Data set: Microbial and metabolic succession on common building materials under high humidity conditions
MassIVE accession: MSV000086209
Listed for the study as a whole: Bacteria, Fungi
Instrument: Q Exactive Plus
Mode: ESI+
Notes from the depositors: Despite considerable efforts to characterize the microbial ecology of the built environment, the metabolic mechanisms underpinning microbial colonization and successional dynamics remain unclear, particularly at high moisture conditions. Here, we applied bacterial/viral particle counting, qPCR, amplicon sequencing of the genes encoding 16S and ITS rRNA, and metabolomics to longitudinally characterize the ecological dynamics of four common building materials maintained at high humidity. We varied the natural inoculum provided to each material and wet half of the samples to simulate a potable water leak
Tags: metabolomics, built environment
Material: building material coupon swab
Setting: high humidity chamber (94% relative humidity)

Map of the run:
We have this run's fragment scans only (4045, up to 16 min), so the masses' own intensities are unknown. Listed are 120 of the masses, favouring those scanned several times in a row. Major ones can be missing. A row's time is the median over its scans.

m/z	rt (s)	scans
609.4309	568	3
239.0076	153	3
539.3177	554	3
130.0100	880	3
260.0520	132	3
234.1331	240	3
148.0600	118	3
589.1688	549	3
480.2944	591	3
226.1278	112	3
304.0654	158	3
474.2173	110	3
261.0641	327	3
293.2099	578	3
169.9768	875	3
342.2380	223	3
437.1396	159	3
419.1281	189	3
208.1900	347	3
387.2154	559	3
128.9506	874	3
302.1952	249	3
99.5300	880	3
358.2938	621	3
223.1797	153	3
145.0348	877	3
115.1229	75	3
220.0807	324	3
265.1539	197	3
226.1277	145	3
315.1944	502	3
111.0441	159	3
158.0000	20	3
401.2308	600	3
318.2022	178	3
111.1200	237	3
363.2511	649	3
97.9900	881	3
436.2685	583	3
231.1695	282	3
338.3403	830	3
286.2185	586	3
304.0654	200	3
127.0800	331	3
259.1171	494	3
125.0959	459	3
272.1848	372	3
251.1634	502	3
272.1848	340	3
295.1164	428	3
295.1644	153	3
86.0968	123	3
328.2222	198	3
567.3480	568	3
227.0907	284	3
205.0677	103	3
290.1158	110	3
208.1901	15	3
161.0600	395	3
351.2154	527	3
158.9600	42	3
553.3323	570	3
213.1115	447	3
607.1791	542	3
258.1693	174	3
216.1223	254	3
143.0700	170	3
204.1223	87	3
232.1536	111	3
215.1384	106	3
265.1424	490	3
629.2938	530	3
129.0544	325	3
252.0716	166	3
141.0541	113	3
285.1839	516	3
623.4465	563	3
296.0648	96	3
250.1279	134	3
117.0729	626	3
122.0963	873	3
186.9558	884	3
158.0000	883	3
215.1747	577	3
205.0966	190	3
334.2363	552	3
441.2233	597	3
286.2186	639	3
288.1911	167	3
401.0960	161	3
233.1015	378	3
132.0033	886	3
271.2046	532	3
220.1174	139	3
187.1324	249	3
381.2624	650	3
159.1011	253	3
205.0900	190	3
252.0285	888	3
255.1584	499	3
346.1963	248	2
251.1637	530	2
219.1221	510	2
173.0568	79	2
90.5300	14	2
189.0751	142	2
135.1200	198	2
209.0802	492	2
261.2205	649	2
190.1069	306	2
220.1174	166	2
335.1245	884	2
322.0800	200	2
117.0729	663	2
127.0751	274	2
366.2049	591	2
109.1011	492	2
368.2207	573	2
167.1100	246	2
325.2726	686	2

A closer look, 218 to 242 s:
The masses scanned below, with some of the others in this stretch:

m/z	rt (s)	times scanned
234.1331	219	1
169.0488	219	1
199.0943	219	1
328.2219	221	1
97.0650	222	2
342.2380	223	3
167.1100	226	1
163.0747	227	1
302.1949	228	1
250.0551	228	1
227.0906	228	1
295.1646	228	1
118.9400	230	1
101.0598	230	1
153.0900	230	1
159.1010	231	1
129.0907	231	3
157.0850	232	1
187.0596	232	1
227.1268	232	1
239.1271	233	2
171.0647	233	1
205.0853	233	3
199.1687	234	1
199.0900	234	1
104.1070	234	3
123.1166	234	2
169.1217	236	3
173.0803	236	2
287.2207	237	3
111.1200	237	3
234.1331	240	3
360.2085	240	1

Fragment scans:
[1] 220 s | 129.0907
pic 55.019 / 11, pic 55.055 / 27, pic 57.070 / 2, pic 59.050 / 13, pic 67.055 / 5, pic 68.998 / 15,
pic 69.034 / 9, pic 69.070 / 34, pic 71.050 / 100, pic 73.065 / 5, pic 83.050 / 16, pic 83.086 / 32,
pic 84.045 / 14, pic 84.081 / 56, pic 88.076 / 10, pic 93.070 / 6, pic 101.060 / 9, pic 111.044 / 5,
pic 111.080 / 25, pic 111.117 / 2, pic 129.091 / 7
Losses from the precursor: H2O to 111.080, CH2O2 to 83.086, C2H6O to 83.050, C2H4O2 to 69.070. Fragments with one fitting formula: 111.080 C7H11O+, 101.060 C5H9O2+, 88.076 C4H10NO+, 84.081 C5H10N+, 84.045 C4H6NO+, 83.086 C6H11+, 83.050 C5H7O+, 73.065 C4H9O+, 71.050 C4H7O+, 69.070 C5H9+, 69.034 C4H5O+, 59.050 C3H7O+, 55.055 C4H7+, 55.019 C3H3O+. Possible markers: 84.081 (lysine or pipecolate immonium).

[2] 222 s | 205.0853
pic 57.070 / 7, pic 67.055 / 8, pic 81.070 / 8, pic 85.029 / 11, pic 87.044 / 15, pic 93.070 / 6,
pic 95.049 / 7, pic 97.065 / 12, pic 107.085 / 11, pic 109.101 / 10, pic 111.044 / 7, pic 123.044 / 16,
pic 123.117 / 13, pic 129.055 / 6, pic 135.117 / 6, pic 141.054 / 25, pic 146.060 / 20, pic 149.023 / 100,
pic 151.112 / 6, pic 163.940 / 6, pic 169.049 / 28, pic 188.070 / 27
Ion formula probably C12H13O3+. (p = 0.86).
Fragment ions:
- 149.023 = C8H5O3+
- 141.054 = C7H9O3+
- 129.055 = C6H9O3+
- 123.044 = C7H7O2+
- 111.044 = C6H7O2+
- 107.085 = C8H11+
- 97.065 = C6H9O+
- 95.049 = C6H7O+
- 93.070 = C7H9+
- 87.044 = C4H7O2+
- 85.029 = C4H5O2+
- 81.070 = C6H9+
- 67.055 = C5H7+
- 57.070 = C4H9+

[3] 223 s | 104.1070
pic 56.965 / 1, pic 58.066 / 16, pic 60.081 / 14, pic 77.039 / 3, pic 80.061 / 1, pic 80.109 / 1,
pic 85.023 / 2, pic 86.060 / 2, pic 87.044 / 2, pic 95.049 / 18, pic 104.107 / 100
Ion formula probably C5H14NO+. (p = 0.73). Class: Organonitrogen compounds.
Fragment ions:
- 104.107 = C5H14NO+ precursor
- 60.081 = C3H10N+
- 58.066 = C3H8N+

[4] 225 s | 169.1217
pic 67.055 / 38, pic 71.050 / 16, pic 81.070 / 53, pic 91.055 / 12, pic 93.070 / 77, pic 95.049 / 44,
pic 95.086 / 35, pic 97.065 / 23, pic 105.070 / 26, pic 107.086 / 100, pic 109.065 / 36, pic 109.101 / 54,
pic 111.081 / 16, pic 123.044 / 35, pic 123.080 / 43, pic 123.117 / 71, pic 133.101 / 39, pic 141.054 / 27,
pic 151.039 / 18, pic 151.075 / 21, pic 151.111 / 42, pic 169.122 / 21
Composition C10H17O2+; not identified further. (p = 1.00).
Fragment ions:
- 169.122 = C10H17O2+ precursor
- 151.111 = C10H15O+
- 133.101 = C10H13+
- 123.117 = C9H15+
- 123.080 = C8H11O+
- 111.081 = C7H11O+
- 109.101 = C8H13+
- 109.065 = C7H9O+
- 107.086 = C8H11+
- 105.070 = C8H9+
- 97.065 = C6H9O+
- 95.086 = C7H11+
- 95.049 = C6H7O+
- 93.070 = C7H9+
- 91.055 = C7H7+
- 81.070 = C6H9+
- 71.050 = C4H7O+
- 67.055 = C5H7+

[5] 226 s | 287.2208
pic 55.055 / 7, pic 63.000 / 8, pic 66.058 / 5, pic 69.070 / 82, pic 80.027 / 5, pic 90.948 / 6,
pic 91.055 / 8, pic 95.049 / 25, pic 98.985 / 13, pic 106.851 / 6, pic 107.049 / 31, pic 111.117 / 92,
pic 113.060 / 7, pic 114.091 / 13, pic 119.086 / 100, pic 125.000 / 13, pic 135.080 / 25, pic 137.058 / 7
Likely 2,2,4-Trimethyl-1,3-pentadienol diisobutyrate, CC(C)C(=O)OCC(C)(C)C(OC(=O)C(C)C)C(C)C (C16H30O4, [M+H]+). (p = 0.80).
Chance of each structure for C16H30O4 [M+H]+:
- 2,2,4-Trimethyl-1,3-pentadienol diisobutyrate, CC(C)C(=O)OCC(C)(C)C(OC(=O)C(C)C)C(C)C 0.80
- something else 0.20
Fragment ions:
- 135.080 = C9H11O+
- 119.086 = C9H11+
- 113.060 = C6H9O2+
- 111.117 = C8H15+
- 107.049 = C7H7O+
- 95.049 = C6H7O+
- 91.055 = C7H7+
- 69.070 = C5H9+
- 55.055 = C4H7+

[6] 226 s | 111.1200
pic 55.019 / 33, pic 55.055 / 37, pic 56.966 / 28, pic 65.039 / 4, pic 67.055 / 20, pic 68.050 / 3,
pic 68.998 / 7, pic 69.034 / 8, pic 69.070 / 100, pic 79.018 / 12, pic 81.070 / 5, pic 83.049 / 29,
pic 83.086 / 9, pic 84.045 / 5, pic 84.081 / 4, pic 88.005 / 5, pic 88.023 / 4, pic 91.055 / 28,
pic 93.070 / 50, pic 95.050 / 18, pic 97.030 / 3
No confident match or formula.

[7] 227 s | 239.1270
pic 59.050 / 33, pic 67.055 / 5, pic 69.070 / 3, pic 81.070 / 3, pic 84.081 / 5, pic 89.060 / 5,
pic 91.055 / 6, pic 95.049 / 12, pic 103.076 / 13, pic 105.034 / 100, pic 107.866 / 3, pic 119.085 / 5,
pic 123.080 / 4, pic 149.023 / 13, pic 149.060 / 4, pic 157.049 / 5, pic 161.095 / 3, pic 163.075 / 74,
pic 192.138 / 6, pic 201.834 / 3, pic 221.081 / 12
Likely formula C13H18O4 ([M+H]+, ion C13H19O4+). (p = 0.97).
Chance of each structure for C13H18O4 [M+H]+:
- 2-[2-(2-methoxyethoxy)ethoxy]-1-phenylethanone, COCCOCCOCC(=O)c1ccccc1 0.14
- 1-(2-hydroxypropoxy)propan-2-yl benzoate, CC(O)COCC(C)OC(=O)c1ccccc1 0.09
- something else 0.77
Fragment ions:
- 163.075 = C10H11O2+
- 157.049 = C7H9O4+
- 149.060 = C9H9O2+
- 119.085 = C9H11+
- 105.034 = C7H5O+
- 103.076 = C5H11O2+
- 95.049 = C6H7O+
- 91.055 = C7H7+
- 89.060 = C4H9O2+
- 67.055 = C5H7+
- 59.050 = C3H7O+

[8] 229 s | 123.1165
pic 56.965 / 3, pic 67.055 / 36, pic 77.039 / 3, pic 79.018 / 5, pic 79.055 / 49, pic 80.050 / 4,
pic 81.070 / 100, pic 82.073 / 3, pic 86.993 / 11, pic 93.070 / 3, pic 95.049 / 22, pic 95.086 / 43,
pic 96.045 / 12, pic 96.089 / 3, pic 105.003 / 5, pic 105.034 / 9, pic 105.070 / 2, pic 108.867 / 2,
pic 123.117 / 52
Composition C9H15+; not identified further. A better scan would help confirm this. (p = 0.98).
Fragment ions:
- 123.117 = C9H15+ precursor
- 95.086 = C7H11+
- 81.070 = C6H9+
- 79.055 = C6H7+
- 67.055 = C5H7+

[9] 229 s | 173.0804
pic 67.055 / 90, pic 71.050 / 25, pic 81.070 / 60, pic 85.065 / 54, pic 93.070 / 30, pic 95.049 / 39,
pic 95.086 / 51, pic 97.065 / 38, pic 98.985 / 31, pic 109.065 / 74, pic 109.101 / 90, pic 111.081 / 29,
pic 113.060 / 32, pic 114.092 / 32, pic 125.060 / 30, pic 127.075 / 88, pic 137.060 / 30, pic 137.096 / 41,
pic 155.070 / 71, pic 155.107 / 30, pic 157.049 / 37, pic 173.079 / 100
Losses from the precursor: H2O to 155.070, CH2O2 to 127.075, C2H4O2 to 113.060, CH2O2 + H2O to 109.065. Fragments with one fitting formula: 125.060 C7H9O2+, 113.060 C6H9O2+, 111.081 C7H11O+, 109.065 C7H9O+, 97.065 C6H9O+, 95.086 C7H11+, 95.049 C6H7O+, 93.070 C7H9+, 85.065 C5H9O+, 81.070 C6H9+, 71.050 C4H7O+, 67.055 C5H7+.

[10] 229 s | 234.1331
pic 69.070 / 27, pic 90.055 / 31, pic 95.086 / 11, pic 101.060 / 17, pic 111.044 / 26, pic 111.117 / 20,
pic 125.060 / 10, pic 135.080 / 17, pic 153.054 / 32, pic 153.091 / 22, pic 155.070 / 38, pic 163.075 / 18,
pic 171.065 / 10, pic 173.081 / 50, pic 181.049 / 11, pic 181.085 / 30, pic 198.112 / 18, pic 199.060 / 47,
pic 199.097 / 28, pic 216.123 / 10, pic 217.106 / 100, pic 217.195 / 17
Composition C10H20NO5+; not identified further. (p = 0.99).
Fragment ions:
- 217.106 = C10H17O5+
- 216.123 = C10H18NO4+
- 199.097 = C10H15O4+
- 198.112 = C10H16NO3+
- 181.085 = C10H13O3+
- 173.081 = C8H13O4+
- 171.065 = C8H11O4+
- 163.075 = C10H11O2+
- 155.070 = C8H11O3+
- 153.091 = C9H13O2+
- 153.054 = C8H9O3+
- 135.080 = C9H11O+
- 125.060 = C7H9O2+
- 111.117 = C8H15+
- 111.044 = C6H7O2+
- 101.060 = C5H9O2+
- 95.086 = C7H11+
- 69.070 = C5H9+

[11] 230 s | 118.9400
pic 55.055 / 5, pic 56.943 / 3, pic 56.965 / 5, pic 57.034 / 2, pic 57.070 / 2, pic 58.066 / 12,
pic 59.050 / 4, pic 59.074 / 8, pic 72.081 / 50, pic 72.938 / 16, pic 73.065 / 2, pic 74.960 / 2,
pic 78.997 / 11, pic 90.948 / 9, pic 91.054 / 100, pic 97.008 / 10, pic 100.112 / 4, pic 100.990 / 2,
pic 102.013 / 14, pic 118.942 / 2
No annotation.

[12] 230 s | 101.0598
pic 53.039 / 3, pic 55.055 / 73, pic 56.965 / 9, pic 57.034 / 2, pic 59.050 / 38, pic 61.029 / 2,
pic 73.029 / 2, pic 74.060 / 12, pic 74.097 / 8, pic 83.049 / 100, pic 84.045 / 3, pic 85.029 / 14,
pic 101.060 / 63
Likely formula C5H8O2 ([M+H]+, ion C5H9O2+). (p = 0.99).
Chance of each structure for C5H8O2 [M+H]+:
- Acetylacetone, CC(=O)CC(C)=O 0.35
- 4-Oxopentanal, CC(=O)CCC=O 0.10
- Glutaraldehyde, O=CCCCC=O 0.09
- something else 0.46
Fragment ions:
- 101.060 = C5H9O2+ precursor
- 85.029 = C4H5O2+
- 83.049 = C5H7O+
- 59.050 = C3H7O+
- 55.055 = C4H7+

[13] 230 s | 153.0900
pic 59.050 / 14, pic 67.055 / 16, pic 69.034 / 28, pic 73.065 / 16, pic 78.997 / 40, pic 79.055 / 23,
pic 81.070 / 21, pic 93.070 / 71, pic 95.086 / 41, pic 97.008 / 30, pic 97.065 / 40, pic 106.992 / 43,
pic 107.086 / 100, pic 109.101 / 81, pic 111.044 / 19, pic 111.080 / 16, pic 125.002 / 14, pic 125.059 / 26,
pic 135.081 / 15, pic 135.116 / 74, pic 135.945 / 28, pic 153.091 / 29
Composition C9H13O2+; not identified further. (p = 1.00).
Fragment ions:
- 153.091 = C9H13O2+ precursor
- 135.081 = C9H11O+
- 125.059 = C7H9O2+
- 111.080 = C7H11O+
- 111.044 = C6H7O2+
- 109.101 = C8H13+
- 107.086 = C8H11+
- 97.065 = C6H9O+
- 95.086 = C7H11+
- 93.070 = C7H9+
- 81.070 = C6H9+
- 79.055 = C6H7+
- 73.065 = C4H9O+
- 69.034 = C4H5O+
- 67.055 = C5H7+
- 59.050 = C3H7O+

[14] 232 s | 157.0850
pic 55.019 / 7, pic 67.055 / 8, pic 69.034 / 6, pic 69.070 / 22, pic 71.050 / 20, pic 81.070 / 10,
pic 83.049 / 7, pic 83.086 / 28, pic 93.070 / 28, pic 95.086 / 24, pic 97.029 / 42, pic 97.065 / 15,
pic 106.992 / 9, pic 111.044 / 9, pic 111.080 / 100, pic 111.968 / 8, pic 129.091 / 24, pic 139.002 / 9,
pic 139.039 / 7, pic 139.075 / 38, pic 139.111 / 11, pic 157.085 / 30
Likely formula C8H12O3 ([M+H]+, ion C8H13O3+). (p = 0.81).
Fragment ions:
- 157.085 = C8H13O3+ precursor
- 139.075 = C8H11O2+
- 129.091 = C7H13O2+
- 111.080 = C7H11O+
- 111.044 = C6H7O2+
- 97.065 = C6H9O+
- 97.029 = C5H5O2+
- 95.086 = C7H11+
- 93.070 = C7H9+
- 83.086 = C6H11+
- 83.049 = C5H7O+
- 81.070 = C6H9+
- 71.050 = C4H7O+
- 69.070 = C5H9+
- 69.034 = C4H5O+
- 67.055 = C5H7+
- 55.019 = C3H3O+

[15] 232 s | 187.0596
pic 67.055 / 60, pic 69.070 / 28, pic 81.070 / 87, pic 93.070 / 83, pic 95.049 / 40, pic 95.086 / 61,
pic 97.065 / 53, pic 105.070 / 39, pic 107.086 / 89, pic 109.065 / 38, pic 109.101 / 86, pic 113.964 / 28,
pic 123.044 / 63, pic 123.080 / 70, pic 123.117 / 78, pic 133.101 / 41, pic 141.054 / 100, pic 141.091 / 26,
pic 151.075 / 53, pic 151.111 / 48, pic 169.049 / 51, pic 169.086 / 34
Likely formula C8H10O5 ([M+H]+, ion C8H11O5+). (p = 0.77).
Fragment ions:
- 169.049 = C8H9O4+
- 141.054 = C7H9O3+
- 123.044 = C7H7O2+
- 109.065 = C7H9O+
- 97.065 = C6H9O+
- 95.049 = C6H7O+
- 81.070 = C6H9+
- 69.070 = C5H9+
- 67.055 = C5H7+

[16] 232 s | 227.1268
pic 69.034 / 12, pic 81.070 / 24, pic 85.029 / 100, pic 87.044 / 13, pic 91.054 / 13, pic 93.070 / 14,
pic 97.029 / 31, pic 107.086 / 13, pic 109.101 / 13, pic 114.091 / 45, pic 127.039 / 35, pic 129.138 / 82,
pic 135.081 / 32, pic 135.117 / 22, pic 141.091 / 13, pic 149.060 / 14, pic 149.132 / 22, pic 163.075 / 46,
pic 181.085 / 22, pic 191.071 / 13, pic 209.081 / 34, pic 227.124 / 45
Likely formula C12H18O4 ([M+H]+, ion C12H19O4+). A better scan would help confirm this. (p = 0.89).
Chance of each structure for C12H18O4 [M+H]+:
- Butane-1,4-diyl bis(2-methylprop-2-enoate), C=C(C)C(=O)OCCCCOC(=O)C(=C)C 0.20
- 1,3-Butyleneglycol dimethacrylate, C=C(C)C(=O)OCCC(C)OC(=O)C(=C)C 0.06
- 4-[(E)-but-2-enoyl]oxybutyl (E)-but-2-enoate, CC=CC(=O)OCCCCOC(=O)C=CC 0.04
- something else 0.70
Fragment ions:
- 181.085 = C10H13O3+
- 163.075 = C10H11O2+
- 149.132 = C11H17+
- 149.060 = C9H9O2+
- 141.091 = C8H13O2+
- 135.117 = C10H15+
- 135.081 = C9H11O+
- 127.039 = C6H7O3+
- 109.101 = C8H13+
- 107.086 = C8H11+
- 97.029 = C5H5O2+
- 93.070 = C7H9+
- 91.054 = C7H7+
- 87.044 = C4H7O2+
- 85.029 = C4H5O2+
- 81.070 = C6H9+
- 69.034 = C4H5O+

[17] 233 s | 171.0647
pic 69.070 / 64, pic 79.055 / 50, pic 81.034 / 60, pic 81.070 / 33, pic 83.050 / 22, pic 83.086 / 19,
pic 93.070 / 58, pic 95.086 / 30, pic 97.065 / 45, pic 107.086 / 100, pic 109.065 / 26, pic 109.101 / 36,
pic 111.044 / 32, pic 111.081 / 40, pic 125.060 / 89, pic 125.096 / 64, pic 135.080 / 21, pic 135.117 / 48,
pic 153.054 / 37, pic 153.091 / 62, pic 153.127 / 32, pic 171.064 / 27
Composition C8H11O4+; not identified further. (p = 1.00).
Fragment ions:
- 171.064 = C8H11O4+ precursor
- 153.054 = C8H9O3+
- 125.060 = C7H9O2+
- 111.044 = C6H7O2+
- 109.065 = C7H9O+
- 97.065 = C6H9O+
- 93.070 = C7H9+
- 83.086 = C6H11+
- 83.050 = C5H7O+
- 81.070 = C6H9+
- 81.034 = C5H5O+
- 79.055 = C6H7+
- 69.070 = C5H9+

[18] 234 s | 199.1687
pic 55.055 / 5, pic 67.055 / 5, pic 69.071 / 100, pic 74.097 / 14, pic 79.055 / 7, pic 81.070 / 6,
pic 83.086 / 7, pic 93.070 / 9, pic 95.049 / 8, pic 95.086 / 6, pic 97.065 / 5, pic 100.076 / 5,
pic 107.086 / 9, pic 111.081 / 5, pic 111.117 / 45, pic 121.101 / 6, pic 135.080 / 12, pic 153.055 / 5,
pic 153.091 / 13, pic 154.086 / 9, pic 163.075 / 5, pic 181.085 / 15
Likely formula C12H22O2 ([M+H]+, ion C12H23O2+). (p = 0.85).
Fragment ions:
- 121.101 = C9H13+
- 111.117 = C8H15+
- 111.081 = C7H11O+
- 107.086 = C8H11+
- 97.065 = C6H9O+
- 95.086 = C7H11+
- 95.049 = C6H7O+
- 93.070 = C7H9+
- 83.086 = C6H11+
- 81.070 = C6H9+
- 79.055 = C6H7+
- 69.071 = C5H9+
- 67.055 = C5H7+
- 55.055 = C4H7+

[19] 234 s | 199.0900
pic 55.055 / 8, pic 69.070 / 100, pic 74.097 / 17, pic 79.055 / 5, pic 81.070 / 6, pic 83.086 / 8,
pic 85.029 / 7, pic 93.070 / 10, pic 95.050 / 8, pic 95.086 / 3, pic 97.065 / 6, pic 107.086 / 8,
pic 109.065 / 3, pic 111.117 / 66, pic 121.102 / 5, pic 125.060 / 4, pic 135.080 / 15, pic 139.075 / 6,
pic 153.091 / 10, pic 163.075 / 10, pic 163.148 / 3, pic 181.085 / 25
Tentative formulas, best first: C9H15N2OS+, score 0.19. Fragments with one fitting formula: 121.102 C9H13+, 111.117 C8H15+, 107.086 C8H11+, 97.065 C6H9O+, 95.050 C6H7O+, 93.070 C7H9+, 83.086 C6H11+, 81.070 C6H9+, 79.055 C6H7+, 74.097 C4H12N+, 69.070 C5H9+, 55.055 C4H7+.

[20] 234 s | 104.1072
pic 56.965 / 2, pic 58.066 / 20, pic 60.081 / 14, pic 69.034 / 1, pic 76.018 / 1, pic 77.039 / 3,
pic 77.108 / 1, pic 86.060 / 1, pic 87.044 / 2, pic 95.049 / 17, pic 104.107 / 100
Likely Choline, C[N+](C)(C)CCO (C5H14NO, [M]+). (p = 0.72).
Chance of each structure for C5H14NO [M]+:
- Choline, C[N+](C)(C)CCO 0.72
- something else 0.28
Fragment ions:
- 104.107 = C5H14NO+ precursor
- 60.081 = C3H10N+ protonated trimethylamine
- 58.066 = C3H8N+ dimethyliminium

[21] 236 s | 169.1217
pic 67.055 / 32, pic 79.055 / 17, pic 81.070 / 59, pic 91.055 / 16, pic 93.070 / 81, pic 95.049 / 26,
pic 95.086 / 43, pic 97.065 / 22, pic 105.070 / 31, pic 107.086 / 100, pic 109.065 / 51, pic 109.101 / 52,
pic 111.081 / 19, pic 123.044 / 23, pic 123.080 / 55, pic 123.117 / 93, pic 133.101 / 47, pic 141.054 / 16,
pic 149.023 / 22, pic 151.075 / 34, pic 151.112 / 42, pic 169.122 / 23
Composition C10H17O2+; not identified further. (p = 1.00).
Fragment ions:
- 169.122 = C10H17O2+ precursor
- 151.112 = C10H15O+
- 133.101 = C10H13+
- 123.117 = C9H15+
- 123.080 = C8H11O+
- 111.081 = C7H11O+
- 109.101 = C8H13+
- 109.065 = C7H9O+
- 107.086 = C8H11+
- 105.070 = C8H9+
- 97.065 = C6H9O+
- 95.086 = C7H11+
- 95.049 = C6H7O+
- 93.070 = C7H9+
- 91.055 = C7H7+
- 81.070 = C6H9+
- 79.055 = C6H7+
- 67.055 = C5H7+

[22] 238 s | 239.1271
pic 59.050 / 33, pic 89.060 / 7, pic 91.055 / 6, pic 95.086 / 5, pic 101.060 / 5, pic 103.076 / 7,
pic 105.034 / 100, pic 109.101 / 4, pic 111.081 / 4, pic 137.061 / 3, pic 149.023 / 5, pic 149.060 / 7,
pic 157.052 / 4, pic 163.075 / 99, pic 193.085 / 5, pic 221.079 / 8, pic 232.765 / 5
Likely formula C13H18O4 ([M+H]+, ion C13H19O4+). (p = 0.98).
Chance of each structure for C13H18O4 [M+H]+:
- 2-[2-(2-methoxyethoxy)ethoxy]-1-phenylethanone, COCCOCCOCC(=O)c1ccccc1 0.14
- 1-(2-hydroxypropoxy)propan-2-yl benzoate, CC(O)COCC(C)OC(=O)c1ccccc1 0.09
- something else 0.77
Fragment ions:
- 163.075 = C10H11O2+
- 149.060 = C9H9O2+
- 111.081 = C7H11O+
- 105.034 = C7H5O+
- 103.076 = C5H11O2+
- 101.060 = C5H9O2+
- 95.086 = C7H11+
- 91.055 = C7H7+
- 89.060 = C4H9O2+
- 59.050 = C3H7O+

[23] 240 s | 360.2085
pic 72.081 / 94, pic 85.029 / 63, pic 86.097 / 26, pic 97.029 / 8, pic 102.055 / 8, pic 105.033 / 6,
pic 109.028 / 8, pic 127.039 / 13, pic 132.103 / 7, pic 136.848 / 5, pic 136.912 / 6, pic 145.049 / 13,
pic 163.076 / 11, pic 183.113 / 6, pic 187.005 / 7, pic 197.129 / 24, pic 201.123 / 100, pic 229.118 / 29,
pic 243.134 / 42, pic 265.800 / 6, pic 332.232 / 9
Fragments with one fitting formula: 127.039 C6H7O3+, 102.055 C4H8NO2+, 97.029 C5H5O2+, 86.097 C5H12N+, 85.029 C4H5O2+, 72.081 C4H10N+. Possible markers: 86.097 (leucine or isoleucine immonium).

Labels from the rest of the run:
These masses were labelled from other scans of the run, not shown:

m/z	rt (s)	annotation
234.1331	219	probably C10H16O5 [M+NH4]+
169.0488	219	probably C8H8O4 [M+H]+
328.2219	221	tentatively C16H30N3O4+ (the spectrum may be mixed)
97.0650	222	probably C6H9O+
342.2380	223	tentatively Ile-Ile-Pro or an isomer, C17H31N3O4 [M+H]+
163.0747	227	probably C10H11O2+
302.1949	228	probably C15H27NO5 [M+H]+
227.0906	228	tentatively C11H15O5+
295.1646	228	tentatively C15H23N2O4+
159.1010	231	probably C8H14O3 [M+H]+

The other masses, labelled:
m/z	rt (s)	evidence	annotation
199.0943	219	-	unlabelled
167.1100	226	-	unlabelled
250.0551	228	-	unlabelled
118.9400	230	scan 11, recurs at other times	unlabelled (perhaps background, or a peak's tail)
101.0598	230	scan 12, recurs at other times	probably C5H8O2 [M+H]+ (perhaps background, or a peak's tail)
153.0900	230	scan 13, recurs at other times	C9H13O2+ (perhaps background, or a peak's tail)
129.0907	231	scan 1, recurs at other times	unlabelled (perhaps background, or a peak's tail)
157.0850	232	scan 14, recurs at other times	probably C8H12O3 [M+H]+ (perhaps background, or a peak's tail)
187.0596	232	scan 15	probably C8H10O5 [M+H]+
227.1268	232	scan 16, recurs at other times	probably C12H18O4 [M+H]+ (perhaps background, or a peak's tail)
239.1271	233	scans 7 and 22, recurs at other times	probably C13H18O4 [M+H]+ (perhaps background, or a peak's tail)
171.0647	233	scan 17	C8H11O4+
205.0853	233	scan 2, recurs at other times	tentatively C12H13O3+ (perhaps background, or a peak's tail)
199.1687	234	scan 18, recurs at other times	probably C12H22O2 [M+H]+ (perhaps background, or a peak's tail)
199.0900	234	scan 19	unlabelled
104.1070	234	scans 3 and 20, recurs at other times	likely Choline, C5H14NO [M]+ (perhaps background, or a peak's tail)
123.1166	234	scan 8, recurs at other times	probably C9H15+ (perhaps background, or a peak's tail)
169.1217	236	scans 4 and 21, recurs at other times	C10H17O2+ (perhaps background, or a peak's tail)
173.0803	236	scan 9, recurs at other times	unlabelled (perhaps background, or a peak's tail)
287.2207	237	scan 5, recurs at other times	likely 2,2,4-Trimethyl-1,3-pentadienol diisobutyrate, C16H30O4 [M+H]+, usually a lab contaminant (perhaps background, or a peak's tail)
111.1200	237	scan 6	unlabelled
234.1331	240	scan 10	C10H20NO5+
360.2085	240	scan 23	unlabelled